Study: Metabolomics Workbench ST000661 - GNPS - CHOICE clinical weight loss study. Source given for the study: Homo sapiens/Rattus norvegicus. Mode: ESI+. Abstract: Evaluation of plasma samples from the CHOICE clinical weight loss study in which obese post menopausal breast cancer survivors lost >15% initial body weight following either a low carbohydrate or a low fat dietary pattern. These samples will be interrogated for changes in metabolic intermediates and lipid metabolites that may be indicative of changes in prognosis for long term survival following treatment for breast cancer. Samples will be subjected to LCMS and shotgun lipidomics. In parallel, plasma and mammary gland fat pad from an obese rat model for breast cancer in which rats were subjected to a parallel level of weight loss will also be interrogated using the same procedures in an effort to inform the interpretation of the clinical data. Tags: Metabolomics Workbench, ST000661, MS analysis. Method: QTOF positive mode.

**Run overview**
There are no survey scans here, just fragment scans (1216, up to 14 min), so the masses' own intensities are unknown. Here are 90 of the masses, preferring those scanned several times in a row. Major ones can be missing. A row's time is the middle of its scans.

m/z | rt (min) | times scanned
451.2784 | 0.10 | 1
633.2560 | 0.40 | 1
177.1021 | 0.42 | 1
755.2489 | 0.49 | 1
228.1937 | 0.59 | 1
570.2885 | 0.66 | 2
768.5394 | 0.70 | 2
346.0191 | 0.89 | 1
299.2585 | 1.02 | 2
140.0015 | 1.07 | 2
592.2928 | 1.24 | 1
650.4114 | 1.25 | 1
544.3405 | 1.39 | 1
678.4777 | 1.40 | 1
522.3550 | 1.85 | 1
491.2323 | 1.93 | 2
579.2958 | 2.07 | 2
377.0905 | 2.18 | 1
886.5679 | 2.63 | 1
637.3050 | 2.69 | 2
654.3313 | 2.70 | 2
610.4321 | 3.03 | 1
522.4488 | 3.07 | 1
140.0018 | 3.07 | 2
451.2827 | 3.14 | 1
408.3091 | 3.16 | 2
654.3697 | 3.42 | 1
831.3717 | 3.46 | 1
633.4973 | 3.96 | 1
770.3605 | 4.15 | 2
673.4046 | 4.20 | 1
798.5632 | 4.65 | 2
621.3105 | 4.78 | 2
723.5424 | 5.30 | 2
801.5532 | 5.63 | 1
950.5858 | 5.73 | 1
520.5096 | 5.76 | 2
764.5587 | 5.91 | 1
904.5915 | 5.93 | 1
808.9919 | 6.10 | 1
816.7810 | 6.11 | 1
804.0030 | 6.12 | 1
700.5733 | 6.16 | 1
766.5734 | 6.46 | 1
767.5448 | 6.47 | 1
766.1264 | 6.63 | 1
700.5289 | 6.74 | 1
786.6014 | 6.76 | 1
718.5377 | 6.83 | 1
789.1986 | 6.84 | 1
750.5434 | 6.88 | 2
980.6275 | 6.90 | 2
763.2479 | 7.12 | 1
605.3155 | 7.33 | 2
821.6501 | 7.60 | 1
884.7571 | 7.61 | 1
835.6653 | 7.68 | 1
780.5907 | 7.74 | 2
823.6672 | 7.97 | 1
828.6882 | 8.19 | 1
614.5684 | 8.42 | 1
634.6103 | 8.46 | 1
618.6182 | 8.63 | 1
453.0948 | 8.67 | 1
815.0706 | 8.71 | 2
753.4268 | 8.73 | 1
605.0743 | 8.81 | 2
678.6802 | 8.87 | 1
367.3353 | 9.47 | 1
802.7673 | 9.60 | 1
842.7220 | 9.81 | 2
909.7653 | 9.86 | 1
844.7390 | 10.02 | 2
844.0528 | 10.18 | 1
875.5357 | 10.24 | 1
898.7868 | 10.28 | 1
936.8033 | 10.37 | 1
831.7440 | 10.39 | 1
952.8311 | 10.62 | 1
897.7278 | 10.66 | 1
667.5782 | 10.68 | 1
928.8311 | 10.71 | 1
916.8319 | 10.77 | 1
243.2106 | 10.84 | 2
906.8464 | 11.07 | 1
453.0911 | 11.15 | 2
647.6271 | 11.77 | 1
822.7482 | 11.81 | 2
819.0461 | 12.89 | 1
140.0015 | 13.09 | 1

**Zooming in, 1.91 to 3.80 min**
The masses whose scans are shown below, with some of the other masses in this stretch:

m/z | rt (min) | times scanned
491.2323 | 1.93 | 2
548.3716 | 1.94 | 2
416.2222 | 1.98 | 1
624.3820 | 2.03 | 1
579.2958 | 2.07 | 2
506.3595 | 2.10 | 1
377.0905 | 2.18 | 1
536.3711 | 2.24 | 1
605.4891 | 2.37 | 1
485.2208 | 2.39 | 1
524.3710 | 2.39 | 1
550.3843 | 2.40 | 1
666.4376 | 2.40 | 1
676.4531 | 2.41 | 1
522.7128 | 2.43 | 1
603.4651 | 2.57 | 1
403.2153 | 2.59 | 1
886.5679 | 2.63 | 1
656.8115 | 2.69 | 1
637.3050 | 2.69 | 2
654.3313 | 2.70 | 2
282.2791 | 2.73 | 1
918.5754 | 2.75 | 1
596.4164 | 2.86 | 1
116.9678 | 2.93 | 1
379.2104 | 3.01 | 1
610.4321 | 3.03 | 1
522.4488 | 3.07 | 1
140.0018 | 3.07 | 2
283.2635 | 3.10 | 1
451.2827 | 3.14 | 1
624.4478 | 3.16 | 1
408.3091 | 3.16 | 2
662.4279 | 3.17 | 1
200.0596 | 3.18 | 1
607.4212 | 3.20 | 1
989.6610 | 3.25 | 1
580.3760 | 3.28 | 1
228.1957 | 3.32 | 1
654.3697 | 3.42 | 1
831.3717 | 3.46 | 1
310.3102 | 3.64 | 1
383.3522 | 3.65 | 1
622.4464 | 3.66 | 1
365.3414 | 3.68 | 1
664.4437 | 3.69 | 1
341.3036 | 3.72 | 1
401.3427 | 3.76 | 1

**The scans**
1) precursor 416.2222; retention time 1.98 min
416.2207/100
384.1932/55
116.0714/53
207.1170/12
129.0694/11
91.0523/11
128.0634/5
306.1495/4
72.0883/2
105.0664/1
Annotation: Low-mass fragments fit 129.0694 C10H9+, 116.0714 C5H10NO2+.

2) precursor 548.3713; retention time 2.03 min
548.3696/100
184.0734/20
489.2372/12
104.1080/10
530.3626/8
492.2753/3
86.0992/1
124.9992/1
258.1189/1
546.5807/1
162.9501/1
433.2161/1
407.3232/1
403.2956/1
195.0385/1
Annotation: [M+H]+ of LPC 20:2, C28H54NO7P (rule-based lipid annotation). Double-bond position and branching are not determined.
Fragment ions:
- m/z 104.1080 C5H14NO+
- m/z 124.9992 C2H6O4P+
- m/z 184.0734 C5H15NO4P+
- m/z 530.3626 C28H53NO6P+ (loss of H2O)
- m/z 548.3696 precursor

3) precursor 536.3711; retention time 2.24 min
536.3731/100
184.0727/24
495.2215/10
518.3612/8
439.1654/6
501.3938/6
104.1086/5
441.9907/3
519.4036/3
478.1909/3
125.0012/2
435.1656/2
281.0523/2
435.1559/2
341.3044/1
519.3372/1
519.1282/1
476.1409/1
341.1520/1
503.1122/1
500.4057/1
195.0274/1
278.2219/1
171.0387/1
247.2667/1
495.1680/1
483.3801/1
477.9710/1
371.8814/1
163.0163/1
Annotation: [M+H]+ of LPC 19:1, C27H54NO7P (rule-based lipid annotation).
Fragment ions:
- m/z 341.3044 C21H41O3+
- m/z 518.3612 C27H53NO6P+ (loss of H2O)
- m/z 536.3731 precursor

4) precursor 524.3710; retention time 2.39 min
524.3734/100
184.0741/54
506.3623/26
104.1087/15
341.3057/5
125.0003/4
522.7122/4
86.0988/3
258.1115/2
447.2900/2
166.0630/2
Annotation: Level 3: LPC 18:0 | C26H54NO7P | [M+H]+.
Fragment ions:
- m/z 125.0003 C2H6O4P+
- m/z 184.0741 C5H15NO4P+
- m/z 258.1115 C8H21NO6P+
- m/z 341.3057 C21H41O3+
- m/z 506.3623 C26H53NO6P+ (loss of H2O)
- m/z 524.3734 precursor

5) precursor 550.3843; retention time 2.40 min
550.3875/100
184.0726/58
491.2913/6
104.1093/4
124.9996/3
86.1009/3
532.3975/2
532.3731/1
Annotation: Ion formula C28H57NO7P+; adduct and structure open. (p = 1.00). Class: Glycerophospholipids.
Fragment ions:
- m/z 124.9996 C2H6O4P+
- m/z 550.3875 precursor

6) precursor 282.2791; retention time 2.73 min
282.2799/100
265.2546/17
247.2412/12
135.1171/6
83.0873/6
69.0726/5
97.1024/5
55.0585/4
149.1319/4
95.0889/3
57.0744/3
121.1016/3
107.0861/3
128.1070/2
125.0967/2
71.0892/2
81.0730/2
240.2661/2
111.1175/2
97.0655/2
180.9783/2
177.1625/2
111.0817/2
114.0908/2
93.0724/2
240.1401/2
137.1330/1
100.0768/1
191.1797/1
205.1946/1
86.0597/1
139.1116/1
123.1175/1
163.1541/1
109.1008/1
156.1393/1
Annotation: Ion C18H36NO+, likely [M+H]+ of C18H35NO; structure open. (p = 0.90). Class: Fatty Acyls.
Fragment ions:
- m/z 86.0597 C4H8NO+
- m/z 97.0655 C6H9O+
- m/z 97.1024 C7H13+
- m/z 100.0768 C5H10NO+
- m/z 107.0861 C8H11+
- m/z 109.1008 C8H13+
- m/z 111.0817 C7H11O+
- m/z 111.1175 C8H15+
- m/z 114.0908 C6H12NO+
- m/z 121.1016 C9H13+
- m/z 123.1175 C9H15+
- m/z 125.0967 C8H13O+
- m/z 128.1070 C7H14NO+
- m/z 135.1171 C10H15+
- m/z 137.1330 C10H17+
- m/z 139.1116 C9H15O+
- m/z 149.1319 C11H17+
- m/z 156.1393 C9H18NO+
- m/z 205.1946 C15H25+
- m/z 265.2546 C18H33O+ (loss of NH3)
- m/z 282.2799 precursor

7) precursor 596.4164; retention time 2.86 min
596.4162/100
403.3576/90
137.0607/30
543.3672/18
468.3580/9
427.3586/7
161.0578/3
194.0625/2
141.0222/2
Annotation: Ion C33H58NO8+, likely [M+NH4]+ of C33H54O8; structure open. (p = 0.95).
Fragment ions:
- m/z 137.0607 C8H9O2+
- m/z 403.3576 C27H47O2+
- m/z 427.3586 C29H47O2+
- m/z 543.3672 C33H51O6+ (loss of 2 H2O + NH3)
- m/z 596.4162 precursor

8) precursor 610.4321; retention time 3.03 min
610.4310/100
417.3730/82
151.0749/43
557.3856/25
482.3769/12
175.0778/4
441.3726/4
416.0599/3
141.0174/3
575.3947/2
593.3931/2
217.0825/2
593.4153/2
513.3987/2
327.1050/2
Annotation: Ion C34H60NO8+, likely [M+NH4]+ of C34H56O8; structure open. (p = 0.99). Class: Prenol lipids.
Chance of each structure for C34H56O8 [M+NH4]+:
- Cc1c(OC2OC(C(=O)O)C(O)C(O)C2O)cc2c(c1C)OC(C)(CCCC(C)CCCC(C)CCCC(C)C)CC2 (in silico), p=19%
- other, p=81%
Fragment ions:
- m/z 151.0749 C9H11O2+
- m/z 417.3730 C28H49O2+
- m/z 441.3726 C30H49O2+
- m/z 482.3769 C32H50O3+•
- m/z 557.3856 C34H53O6+ (loss of 2 H2O + NH3)
- m/z 610.4310 precursor

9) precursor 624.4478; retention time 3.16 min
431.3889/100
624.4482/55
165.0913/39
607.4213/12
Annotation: Ion C35H62NO8+, likely [M+NH4]+ of C35H58O8; structure open. (p = 1.00).
Chance of each structure for C35H58O8 [M+NH4]+:
- Cc1c(C)c2c(c(C)c1OC1OC(C(=O)O)C(O)C(O)C1O)CCC(C)(CCCC(C)CCCC(C)CCCC(C)C)O2 (in silico), p=23%
- other, p=77%
Fragment ions:
- m/z 165.0913 C10H13O2+
- m/z 431.3889 C29H51O2+
- m/z 607.4213 C35H59O8+ (loss of NH3)
- m/z 624.4482 precursor

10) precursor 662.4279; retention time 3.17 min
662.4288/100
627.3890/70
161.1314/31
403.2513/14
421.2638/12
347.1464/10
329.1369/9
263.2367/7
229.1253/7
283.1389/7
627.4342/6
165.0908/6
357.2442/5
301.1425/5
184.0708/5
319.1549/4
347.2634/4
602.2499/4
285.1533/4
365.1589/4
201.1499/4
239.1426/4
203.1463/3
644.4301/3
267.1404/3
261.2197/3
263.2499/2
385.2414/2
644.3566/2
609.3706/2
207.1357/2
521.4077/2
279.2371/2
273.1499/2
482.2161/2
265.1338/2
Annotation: Best ion formula, uncertain: C37H60NO9+.

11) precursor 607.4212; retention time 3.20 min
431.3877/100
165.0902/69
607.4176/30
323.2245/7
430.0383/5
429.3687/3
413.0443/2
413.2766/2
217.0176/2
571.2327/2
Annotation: Appears at about the same time as scan 9, and the two masses fit one molecule, C35H58O8, as [M+NH4]+ there and [M+H]+ here. That would make the ion C35H59O8+.
Fragment ions:
- m/z 431.3877 C29H51O2+
- m/z 607.4176 precursor

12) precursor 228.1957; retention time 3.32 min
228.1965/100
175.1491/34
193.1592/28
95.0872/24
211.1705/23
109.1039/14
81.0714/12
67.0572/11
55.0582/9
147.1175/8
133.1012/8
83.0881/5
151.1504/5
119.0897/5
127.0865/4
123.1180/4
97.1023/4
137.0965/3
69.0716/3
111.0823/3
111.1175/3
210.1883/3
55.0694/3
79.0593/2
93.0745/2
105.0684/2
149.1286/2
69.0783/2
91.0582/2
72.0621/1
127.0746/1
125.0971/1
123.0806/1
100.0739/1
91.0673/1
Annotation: Ion formula C13H26NO2+; adduct and structure open. (p = 1.00). Class: Fatty Acyls.
Fragment ions:
- m/z 97.1023 C7H13+
- m/z 111.1175 C8H15+
- m/z 123.1180 C9H15+
- m/z 133.1012 C10H13+
- m/z 147.1175 C11H15+
- m/z 175.1491 C13H19+ (loss of 2 H2O + NH3)
- m/z 193.1592 C13H21O+ (loss of H2O + NH3)
- m/z 211.1705 C13H23O2+ (loss of NH3)
- m/z 228.1965 precursor

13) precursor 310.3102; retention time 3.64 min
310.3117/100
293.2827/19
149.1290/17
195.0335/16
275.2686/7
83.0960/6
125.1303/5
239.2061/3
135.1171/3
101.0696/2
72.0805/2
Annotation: Best ion formula, uncertain: C20H40NO+.

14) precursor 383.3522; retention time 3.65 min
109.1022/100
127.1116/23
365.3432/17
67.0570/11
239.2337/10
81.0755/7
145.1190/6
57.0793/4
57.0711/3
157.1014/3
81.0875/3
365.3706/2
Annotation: Ion formula C24H47O3+; adduct and structure open. (p = 1.00).
Fragment ions:
- m/z 109.1022 C8H13+
- m/z 127.1116 C8H15O+
- m/z 365.3432 C24H45O2+ (loss of H2O)

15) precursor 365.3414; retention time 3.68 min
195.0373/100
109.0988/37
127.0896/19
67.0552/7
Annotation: Ion formula C24H45O2+; adduct and structure open. This ion alone may not settle the call.

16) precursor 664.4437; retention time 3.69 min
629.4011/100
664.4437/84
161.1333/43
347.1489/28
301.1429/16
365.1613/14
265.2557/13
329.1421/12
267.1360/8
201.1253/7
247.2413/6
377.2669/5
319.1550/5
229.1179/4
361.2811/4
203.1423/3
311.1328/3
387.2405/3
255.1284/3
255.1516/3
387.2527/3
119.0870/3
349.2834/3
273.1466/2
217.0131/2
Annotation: Best ion formula, uncertain: C37H62NO9+.

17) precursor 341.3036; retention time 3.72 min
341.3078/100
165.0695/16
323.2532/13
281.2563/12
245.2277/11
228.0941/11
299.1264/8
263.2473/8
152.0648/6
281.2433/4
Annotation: Best ion formula, uncertain: C21H41O3+. A better scan would help confirm this.

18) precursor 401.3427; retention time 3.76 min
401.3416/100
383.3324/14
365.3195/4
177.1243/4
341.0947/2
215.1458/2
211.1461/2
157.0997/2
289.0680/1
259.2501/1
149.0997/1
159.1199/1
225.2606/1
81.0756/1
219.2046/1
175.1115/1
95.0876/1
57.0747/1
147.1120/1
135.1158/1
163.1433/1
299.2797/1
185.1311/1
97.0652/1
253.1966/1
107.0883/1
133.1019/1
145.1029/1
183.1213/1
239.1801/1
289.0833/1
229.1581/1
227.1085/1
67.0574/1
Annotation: Ion C27H45O2+, likely [M+H]+ of C27H44O2; structure open. (p = 0.90). Class: Steroids and steroid derivatives.
Chance of each structure for C27H44O2 [M+H]+:
- alfacalcidol, C=C1C(=CC=C2CCCC3(C)C2CCC3C(C)CCCC(C)C)CC(O)CC1O, p=28%
- cholesta-5,7-dien-3beta,25-diol, CC(CCCC(C)(C)O)C1CCC2C3=CC=C4CC(O)CCC4(C)C3CCC21C, p=9%
- 7-Dehydrocholesterol 5,6-oxide, CC(C)CCCC(C)C1CCC2C3=CC4OC45CC(O)CCC5(C)C3CCC21C, p=7%
- Calcidiol, C=C1CCC(O)CC1=CC=C1CCCC2(C)C1CCC2C(C)CCCC(C)(C)O, p=3%
- other, p=53%
Fragment ions:
- m/z 97.0652 C6H9O+
- m/z 133.1019 C10H13+
- m/z 175.1115 C12H15O+
- m/z 365.3195 C27H41+ (loss of 2 H2O)
- m/z 383.3324 C27H43O+ (loss of H2O)
- m/z 401.3416 precursor

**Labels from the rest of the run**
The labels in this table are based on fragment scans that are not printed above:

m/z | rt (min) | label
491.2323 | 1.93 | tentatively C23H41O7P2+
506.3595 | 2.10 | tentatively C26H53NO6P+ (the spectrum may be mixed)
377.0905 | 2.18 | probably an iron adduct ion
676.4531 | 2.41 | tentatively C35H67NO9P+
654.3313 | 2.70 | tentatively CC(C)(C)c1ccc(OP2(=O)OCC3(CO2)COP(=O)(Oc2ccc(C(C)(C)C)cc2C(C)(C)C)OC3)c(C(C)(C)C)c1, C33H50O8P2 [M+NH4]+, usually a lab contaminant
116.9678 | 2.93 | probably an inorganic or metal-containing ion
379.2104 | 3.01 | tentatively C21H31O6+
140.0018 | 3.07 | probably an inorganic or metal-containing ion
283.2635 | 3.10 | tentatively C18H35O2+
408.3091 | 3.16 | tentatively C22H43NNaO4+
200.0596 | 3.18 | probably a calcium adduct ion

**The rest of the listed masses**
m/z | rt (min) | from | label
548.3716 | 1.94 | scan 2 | LPC 20:2, C28H54NO7P [M+H]+
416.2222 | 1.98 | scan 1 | unassigned
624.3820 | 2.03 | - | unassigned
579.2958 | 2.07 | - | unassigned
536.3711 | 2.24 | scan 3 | LPC 19:1, C27H54NO7P [M+H]+
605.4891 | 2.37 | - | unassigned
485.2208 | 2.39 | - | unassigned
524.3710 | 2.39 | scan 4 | LPC 18:0, C26H54NO7P [M+H]+
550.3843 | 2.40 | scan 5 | C28H57NO7P+
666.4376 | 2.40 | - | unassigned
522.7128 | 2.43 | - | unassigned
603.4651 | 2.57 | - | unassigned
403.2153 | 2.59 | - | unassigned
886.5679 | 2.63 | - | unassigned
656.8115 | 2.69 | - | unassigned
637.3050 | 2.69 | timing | probably [M+H]+ of the molecule that gives 654.3313 (C33H50O8P2), usually a lab contaminant
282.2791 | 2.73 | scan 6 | probably C18H35NO [M+H]+
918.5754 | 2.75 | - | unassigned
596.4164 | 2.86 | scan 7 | probably C33H54O8 [M+NH4]+
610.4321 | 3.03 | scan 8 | probably C34H56O8 [M+NH4]+
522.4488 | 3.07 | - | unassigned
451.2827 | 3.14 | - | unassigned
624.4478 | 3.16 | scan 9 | probably C35H58O8 [M+NH4]+
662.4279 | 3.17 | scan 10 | tentatively C37H60NO9+
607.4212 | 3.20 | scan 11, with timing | probably [M+H]+ of the molecule that gives 624.4478 (C35H58O8)
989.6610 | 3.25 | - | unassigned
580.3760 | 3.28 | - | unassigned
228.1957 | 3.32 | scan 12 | C13H26NO2+
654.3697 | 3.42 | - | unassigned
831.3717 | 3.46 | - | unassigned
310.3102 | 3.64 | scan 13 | tentatively C20H40NO+
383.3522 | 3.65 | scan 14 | C24H47O3+
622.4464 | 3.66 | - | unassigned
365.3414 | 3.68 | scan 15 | probably C24H45O2+
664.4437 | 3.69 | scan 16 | tentatively C37H62NO9+
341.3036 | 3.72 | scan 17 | tentatively C21H41O3+
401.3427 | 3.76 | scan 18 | probably C27H44O2 [M+H]+

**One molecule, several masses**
- At 2.70 min, 2 masses probably come from one molecule, tentatively CC(C)(C)c1ccc(OP2(=O)OCC3(CO2)COP(=O)(Oc2ccc(C(C)(C)C)cc2C(C)(C)C)OC3)c(C(C)(C)C)c1 (C33H50O8P2), usually a lab contaminant: 654.3313 [M+NH4]+ and 637.3050 [M+H]+.
- At 3.16 min, 2 masses probably come from one molecule, C35H58O8: 624.4478 [M+NH4]+ and 607.4212 [M+H]+.